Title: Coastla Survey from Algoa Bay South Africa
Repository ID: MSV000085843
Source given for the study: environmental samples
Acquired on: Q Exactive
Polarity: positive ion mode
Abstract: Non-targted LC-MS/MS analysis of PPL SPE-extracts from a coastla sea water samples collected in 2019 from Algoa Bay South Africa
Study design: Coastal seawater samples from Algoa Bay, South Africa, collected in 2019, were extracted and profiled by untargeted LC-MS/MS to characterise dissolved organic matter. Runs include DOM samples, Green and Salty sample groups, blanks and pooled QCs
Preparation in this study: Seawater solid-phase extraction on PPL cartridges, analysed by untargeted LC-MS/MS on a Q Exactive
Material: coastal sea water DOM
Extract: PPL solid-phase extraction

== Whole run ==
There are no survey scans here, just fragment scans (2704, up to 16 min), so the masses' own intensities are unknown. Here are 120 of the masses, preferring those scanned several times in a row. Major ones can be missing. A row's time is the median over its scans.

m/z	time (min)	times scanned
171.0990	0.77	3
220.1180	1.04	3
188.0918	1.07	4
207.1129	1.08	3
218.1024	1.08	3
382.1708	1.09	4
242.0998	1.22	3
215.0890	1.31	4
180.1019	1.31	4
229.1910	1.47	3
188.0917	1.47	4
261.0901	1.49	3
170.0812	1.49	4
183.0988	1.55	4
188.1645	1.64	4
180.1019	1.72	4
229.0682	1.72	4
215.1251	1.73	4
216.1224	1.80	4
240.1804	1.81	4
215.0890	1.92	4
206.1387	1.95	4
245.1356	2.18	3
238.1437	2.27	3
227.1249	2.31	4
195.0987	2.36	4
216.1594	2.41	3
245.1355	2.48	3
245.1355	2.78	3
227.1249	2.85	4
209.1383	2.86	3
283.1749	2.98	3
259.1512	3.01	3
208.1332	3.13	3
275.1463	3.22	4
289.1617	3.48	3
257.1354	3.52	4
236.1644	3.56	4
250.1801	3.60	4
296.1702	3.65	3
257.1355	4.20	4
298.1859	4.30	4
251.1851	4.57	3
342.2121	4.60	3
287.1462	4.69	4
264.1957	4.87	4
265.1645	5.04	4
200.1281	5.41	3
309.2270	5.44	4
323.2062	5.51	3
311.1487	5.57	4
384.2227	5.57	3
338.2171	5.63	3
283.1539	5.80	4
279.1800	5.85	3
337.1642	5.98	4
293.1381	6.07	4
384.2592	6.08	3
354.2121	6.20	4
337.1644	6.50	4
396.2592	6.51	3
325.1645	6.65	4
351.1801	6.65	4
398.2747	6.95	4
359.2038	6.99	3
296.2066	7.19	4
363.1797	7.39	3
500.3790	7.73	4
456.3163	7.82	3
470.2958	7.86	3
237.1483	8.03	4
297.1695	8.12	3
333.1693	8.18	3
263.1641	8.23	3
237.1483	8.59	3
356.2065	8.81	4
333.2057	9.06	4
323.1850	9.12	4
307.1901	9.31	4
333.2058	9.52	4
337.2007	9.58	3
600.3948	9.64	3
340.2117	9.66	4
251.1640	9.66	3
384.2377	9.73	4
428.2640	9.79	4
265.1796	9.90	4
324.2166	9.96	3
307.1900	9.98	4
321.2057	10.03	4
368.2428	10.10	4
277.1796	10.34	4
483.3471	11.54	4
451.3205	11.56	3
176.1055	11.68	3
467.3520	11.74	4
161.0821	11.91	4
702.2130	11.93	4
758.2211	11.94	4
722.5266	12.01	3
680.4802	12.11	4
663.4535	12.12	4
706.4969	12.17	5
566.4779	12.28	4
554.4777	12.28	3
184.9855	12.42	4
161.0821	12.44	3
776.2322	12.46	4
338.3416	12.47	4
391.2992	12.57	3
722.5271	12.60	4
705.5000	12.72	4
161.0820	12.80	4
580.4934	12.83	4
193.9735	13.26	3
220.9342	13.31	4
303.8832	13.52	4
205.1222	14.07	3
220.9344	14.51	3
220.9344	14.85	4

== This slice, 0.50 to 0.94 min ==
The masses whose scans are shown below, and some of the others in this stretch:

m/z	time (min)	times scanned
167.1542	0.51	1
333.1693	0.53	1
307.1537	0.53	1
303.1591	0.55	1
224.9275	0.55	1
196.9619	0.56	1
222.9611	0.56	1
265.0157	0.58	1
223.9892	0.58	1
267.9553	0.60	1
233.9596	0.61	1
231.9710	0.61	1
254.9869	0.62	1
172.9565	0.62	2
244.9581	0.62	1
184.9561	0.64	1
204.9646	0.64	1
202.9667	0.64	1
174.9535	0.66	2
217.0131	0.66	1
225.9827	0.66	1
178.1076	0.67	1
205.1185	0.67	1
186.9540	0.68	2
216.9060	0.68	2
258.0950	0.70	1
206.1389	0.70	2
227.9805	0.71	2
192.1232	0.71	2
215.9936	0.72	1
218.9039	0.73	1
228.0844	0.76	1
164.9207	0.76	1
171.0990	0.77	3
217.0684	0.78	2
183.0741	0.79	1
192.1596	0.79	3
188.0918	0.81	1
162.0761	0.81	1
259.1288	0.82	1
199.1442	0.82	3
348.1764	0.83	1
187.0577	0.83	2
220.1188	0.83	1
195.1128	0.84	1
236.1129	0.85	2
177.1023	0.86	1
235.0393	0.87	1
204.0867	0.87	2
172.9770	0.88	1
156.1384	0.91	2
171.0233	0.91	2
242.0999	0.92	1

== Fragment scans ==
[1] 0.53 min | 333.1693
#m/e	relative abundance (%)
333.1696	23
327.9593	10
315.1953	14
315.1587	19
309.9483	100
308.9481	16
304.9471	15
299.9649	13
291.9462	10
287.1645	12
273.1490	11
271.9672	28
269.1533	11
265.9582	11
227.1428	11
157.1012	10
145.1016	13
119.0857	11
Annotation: Fragment formulas: 315.1587 C19H23O4+, 145.1016 C11H13+. Composition C19H25O5+; not identified further. Much of the strong signal is not assigned to this ion.

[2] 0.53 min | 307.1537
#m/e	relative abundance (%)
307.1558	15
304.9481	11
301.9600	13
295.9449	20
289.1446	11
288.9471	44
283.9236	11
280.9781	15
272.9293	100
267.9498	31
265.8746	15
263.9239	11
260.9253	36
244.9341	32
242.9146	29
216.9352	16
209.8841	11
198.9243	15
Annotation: Composition C17H23O5+; not identified further. Much of the strong signal is not assigned to this ion.

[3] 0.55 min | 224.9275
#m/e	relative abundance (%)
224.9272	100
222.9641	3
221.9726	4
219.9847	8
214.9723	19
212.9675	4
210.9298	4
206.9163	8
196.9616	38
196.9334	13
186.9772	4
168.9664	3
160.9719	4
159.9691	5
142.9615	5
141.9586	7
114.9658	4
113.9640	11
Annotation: Likely inorganic or metal-containing ion. Estimated probability 0.80.

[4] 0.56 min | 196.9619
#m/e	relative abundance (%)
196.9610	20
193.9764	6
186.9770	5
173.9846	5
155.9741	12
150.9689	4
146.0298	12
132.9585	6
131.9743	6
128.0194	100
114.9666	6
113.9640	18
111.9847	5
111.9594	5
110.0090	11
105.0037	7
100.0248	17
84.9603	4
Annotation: Likely inorganic or metal-containing ion. This scan alone may not settle the call. Estimated probability 0.77.

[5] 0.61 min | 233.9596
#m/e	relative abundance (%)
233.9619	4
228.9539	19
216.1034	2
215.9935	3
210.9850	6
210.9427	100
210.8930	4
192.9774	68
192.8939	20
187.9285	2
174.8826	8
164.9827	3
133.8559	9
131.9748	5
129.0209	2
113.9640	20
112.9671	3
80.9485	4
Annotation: Likely inorganic or metal-containing ion. Estimated probability 0.80.

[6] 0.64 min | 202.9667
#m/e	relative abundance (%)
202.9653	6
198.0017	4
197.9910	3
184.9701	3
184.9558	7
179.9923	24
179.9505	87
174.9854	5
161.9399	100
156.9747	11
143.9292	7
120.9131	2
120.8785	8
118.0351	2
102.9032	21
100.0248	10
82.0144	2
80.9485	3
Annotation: Likely inorganic or metal-containing ion. Estimated probability 0.80.

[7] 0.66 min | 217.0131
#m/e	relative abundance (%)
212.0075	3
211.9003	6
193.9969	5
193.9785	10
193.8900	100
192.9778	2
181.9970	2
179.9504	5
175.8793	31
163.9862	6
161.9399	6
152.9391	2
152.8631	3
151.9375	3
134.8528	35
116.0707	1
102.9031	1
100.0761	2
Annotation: Likely inorganic or metal-containing ion. Estimated probability 0.80.

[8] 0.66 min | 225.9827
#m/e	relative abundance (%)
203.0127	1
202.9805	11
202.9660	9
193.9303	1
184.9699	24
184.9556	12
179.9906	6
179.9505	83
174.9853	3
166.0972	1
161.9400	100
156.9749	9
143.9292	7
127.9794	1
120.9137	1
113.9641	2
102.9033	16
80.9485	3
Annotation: Likely inorganic or metal-containing ion. Estimated probability 0.80.

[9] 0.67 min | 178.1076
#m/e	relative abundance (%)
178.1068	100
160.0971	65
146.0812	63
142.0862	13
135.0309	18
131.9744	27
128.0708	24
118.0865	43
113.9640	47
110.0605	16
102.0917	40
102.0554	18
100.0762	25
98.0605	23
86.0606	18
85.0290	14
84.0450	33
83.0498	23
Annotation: Fragments: 160.0971 C7H14NO3+, 146.0812 C6H12NO3+, 118.0865 C5H12NO2+, 102.0917 C5H12NO+. Ion C7H16NO4+, likely [M+H]+ of C7H15NO4; structure open. Estimated probability 0.76.
Structure candidates for C7H15NO4 [M+H]+, most likely first: 5-amino-6-methoxy-2-methyloxane-3,4-diol, COC1OC(C)C(O)C(O)C1N: 0.06; 3-amino-4-methoxy-6-methyloxane-2,5-diol, COC1C(N)C(O)OC(C)C1O: 0.03; 5-amino-2-methoxy-6-methyloxane-3,4-diol, COC1OC(C)C(N)C(O)C1O: 0.03; other: 0.88

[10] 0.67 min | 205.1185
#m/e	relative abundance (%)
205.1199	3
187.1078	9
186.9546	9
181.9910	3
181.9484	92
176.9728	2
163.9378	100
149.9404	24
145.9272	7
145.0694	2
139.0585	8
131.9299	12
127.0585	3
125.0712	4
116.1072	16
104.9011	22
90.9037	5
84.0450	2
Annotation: Composition C8H17N2O4+; not identified further. This scan alone may not settle the call. Much of the strong signal is not assigned to this ion.

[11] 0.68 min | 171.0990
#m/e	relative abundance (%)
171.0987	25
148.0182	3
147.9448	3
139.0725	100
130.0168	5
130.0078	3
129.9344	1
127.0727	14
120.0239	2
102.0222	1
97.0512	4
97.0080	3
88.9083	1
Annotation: Ion C5H11N6O+, likely [M+H]+ of C5H10N6O; structure open. Estimated probability 0.98. Likely class: Triazines.
Structure candidates for C5H10N6O [M+H]+, most likely first: 2-N-(methoxymethyl)-1,3,5-triazine-2,4,6-triamine, COCNc1nc(N)nc(N)n1: 0.46; other: 0.54

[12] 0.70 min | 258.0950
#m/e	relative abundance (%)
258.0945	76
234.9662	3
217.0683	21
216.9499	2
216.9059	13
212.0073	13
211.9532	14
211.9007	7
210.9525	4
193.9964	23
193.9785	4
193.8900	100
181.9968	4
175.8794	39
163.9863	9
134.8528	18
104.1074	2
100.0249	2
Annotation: Composition C9H17NNaO6+; not identified further. This ion alone may not settle the call. Much of the strong signal is not assigned to this ion.

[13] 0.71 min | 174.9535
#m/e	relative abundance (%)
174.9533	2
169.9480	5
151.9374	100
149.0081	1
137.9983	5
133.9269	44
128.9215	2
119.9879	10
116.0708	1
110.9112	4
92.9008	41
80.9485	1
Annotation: Likely inorganic or metal-containing ion. Estimated probability 0.80.

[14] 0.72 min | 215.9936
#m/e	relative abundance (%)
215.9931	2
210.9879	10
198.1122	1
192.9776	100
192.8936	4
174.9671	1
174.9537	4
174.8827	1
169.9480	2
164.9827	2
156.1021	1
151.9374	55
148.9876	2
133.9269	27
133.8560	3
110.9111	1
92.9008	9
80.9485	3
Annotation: Likely inorganic or metal-containing ion. Estimated probability 0.80.

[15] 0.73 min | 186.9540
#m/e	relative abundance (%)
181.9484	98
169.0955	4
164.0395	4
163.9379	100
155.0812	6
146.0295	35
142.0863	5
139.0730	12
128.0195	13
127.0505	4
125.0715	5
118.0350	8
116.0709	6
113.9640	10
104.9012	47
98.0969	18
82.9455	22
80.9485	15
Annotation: Likely inorganic or metal-containing ion. This scan alone may not settle the call. Estimated probability 0.78.

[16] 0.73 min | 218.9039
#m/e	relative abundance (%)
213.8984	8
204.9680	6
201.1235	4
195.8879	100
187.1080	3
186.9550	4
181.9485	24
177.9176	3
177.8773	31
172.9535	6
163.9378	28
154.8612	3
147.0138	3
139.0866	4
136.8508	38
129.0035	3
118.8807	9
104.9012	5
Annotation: Likely inorganic or metal-containing ion. Estimated probability 0.80.

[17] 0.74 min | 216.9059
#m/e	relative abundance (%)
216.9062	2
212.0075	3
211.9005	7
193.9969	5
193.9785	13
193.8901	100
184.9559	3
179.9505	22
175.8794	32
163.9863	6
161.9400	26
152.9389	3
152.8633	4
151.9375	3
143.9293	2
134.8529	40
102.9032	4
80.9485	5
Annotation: Likely inorganic or metal-containing ion. Estimated probability 0.80.

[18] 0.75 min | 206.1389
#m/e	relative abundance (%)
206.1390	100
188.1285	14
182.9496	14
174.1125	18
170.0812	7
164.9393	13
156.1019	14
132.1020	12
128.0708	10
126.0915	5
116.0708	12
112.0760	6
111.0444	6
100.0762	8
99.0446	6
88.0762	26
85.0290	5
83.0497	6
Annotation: Assigned product ions: 174.1125 C8H16NO3+, 88.0762 C4H10NO+. Tentatively 4-(dimethylamino)-2-methoxy-6-methyloxane-3,5-diol, COC1OC(C)C(O)C(N(C)C)C1O or a related isomer (C9H19NO4, [M+H]+). Estimated probability 0.50.
Structure candidates for C9H19NO4 [M+H]+, most likely first: 4-(dimethylamino)-2-methoxy-6-methyloxane-3,5-diol, COC1OC(C)C(O)C(N(C)C)C1O: 0.27; other: 0.73

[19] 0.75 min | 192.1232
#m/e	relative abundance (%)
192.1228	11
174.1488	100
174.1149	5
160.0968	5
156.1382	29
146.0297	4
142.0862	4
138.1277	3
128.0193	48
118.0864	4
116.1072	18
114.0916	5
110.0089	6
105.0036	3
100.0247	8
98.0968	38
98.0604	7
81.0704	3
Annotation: Assigned product ions: 160.0968 C7H14NO3+, 116.1072 C6H14NO+, 114.0916 C6H12NO+, 98.0968 C6H12N+, 98.0604 C5H8NO+. Ion formula probably C8H18NO4+.

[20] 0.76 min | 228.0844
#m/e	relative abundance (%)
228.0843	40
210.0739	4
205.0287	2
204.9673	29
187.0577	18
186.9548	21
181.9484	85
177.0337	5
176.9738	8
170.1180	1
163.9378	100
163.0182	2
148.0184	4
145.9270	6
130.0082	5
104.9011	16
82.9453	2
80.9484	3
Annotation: Ion formula probably C8H15NNaO5+. This spectrum alone may not be enough to confirm it. Much of the strong signal is not assigned to this ion.

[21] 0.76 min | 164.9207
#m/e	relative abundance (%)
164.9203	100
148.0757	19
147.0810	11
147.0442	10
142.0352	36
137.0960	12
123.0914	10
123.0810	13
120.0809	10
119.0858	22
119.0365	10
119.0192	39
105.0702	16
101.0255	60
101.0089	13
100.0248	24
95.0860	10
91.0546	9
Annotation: No annotation.

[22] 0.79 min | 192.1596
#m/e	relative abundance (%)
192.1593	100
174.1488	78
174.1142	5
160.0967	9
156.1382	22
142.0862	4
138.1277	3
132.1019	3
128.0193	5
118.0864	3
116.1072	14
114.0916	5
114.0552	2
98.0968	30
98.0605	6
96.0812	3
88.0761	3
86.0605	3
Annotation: Assigned product ions: 174.1488 C9H20NO2+, 156.1382 C9H18NO+, 98.0968 C6H12N+. Ion C9H22NO3+, likely [M+H]+ of C9H21NO3; structure open. Estimated probability 0.96.
Structure candidates for C9H21NO3 [M+H]+, most likely first: Triisopropanolamine, CC(O)CN(CC(C)O)CC(C)O: 0.13; other: 0.87

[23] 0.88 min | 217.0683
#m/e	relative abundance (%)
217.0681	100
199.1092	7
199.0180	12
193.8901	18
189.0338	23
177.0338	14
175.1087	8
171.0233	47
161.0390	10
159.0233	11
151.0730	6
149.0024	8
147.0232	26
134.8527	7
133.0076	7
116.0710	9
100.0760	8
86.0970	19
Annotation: Unassigned.

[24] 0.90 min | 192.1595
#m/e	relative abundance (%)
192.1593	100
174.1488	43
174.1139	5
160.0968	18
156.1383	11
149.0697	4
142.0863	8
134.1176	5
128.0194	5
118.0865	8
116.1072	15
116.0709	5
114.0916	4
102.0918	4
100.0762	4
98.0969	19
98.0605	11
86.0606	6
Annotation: Ion C9H22NO3+, likely [M+H]+ of C9H21NO3; structure open. Estimated probability 0.75.

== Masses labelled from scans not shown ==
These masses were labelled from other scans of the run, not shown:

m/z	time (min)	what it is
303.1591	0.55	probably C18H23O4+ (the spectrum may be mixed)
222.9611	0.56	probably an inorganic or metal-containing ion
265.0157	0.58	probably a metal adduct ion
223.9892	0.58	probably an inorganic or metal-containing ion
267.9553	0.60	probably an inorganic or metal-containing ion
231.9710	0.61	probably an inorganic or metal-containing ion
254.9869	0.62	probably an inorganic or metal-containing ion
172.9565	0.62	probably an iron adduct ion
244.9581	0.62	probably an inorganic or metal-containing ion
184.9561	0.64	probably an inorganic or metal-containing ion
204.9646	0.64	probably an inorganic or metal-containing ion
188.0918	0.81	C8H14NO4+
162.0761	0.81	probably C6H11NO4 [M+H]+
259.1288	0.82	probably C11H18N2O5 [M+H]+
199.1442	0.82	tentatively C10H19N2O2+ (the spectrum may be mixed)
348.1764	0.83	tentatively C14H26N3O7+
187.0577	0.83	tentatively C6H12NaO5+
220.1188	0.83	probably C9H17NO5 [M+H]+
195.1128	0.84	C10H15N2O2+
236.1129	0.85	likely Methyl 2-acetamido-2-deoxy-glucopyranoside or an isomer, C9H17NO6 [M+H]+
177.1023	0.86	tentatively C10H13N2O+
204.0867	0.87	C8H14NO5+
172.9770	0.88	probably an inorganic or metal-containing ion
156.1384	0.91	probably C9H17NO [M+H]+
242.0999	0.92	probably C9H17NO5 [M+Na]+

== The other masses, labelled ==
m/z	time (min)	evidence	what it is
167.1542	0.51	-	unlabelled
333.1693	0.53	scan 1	probably C19H25O5+ (the spectrum may be mixed)
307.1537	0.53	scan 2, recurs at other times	probably C17H23O5+ (the spectrum may be mixed) (perhaps background, or a peak's tail)
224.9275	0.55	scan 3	probably an inorganic or metal-containing ion
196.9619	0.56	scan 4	probably an inorganic or metal-containing ion
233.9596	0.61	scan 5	probably an inorganic or metal-containing ion
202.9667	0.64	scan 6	probably an inorganic or metal-containing ion
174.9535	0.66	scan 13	probably an inorganic or metal-containing ion
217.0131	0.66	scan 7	probably an inorganic or metal-containing ion
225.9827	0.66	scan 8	probably an inorganic or metal-containing ion
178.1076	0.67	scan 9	probably C7H15NO4 [M+H]+
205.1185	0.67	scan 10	probably C8H17N2O4+ (the spectrum may be mixed)
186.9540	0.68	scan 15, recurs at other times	probably an inorganic or metal-containing ion (perhaps background, or a peak's tail)
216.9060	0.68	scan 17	probably an inorganic or metal-containing ion
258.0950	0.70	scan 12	probably C9H17NNaO6+ (the spectrum may be mixed)
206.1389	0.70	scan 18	tentatively 4-(dimethylamino)-2-methoxy-6-methyloxane-3,5-diol or an isomer, C9H19NO4 [M+H]+
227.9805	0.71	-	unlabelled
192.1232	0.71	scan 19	tentatively C8H18NO4+
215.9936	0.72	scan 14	probably an inorganic or metal-containing ion
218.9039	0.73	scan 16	probably an inorganic or metal-containing ion
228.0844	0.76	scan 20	tentatively C8H15NNaO5+ (the spectrum may be mixed)
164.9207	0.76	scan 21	unlabelled
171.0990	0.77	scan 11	probably C5H10N6O [M+H]+
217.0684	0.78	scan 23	unlabelled
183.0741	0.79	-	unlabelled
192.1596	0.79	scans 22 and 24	probably C9H21NO3 [M+H]+
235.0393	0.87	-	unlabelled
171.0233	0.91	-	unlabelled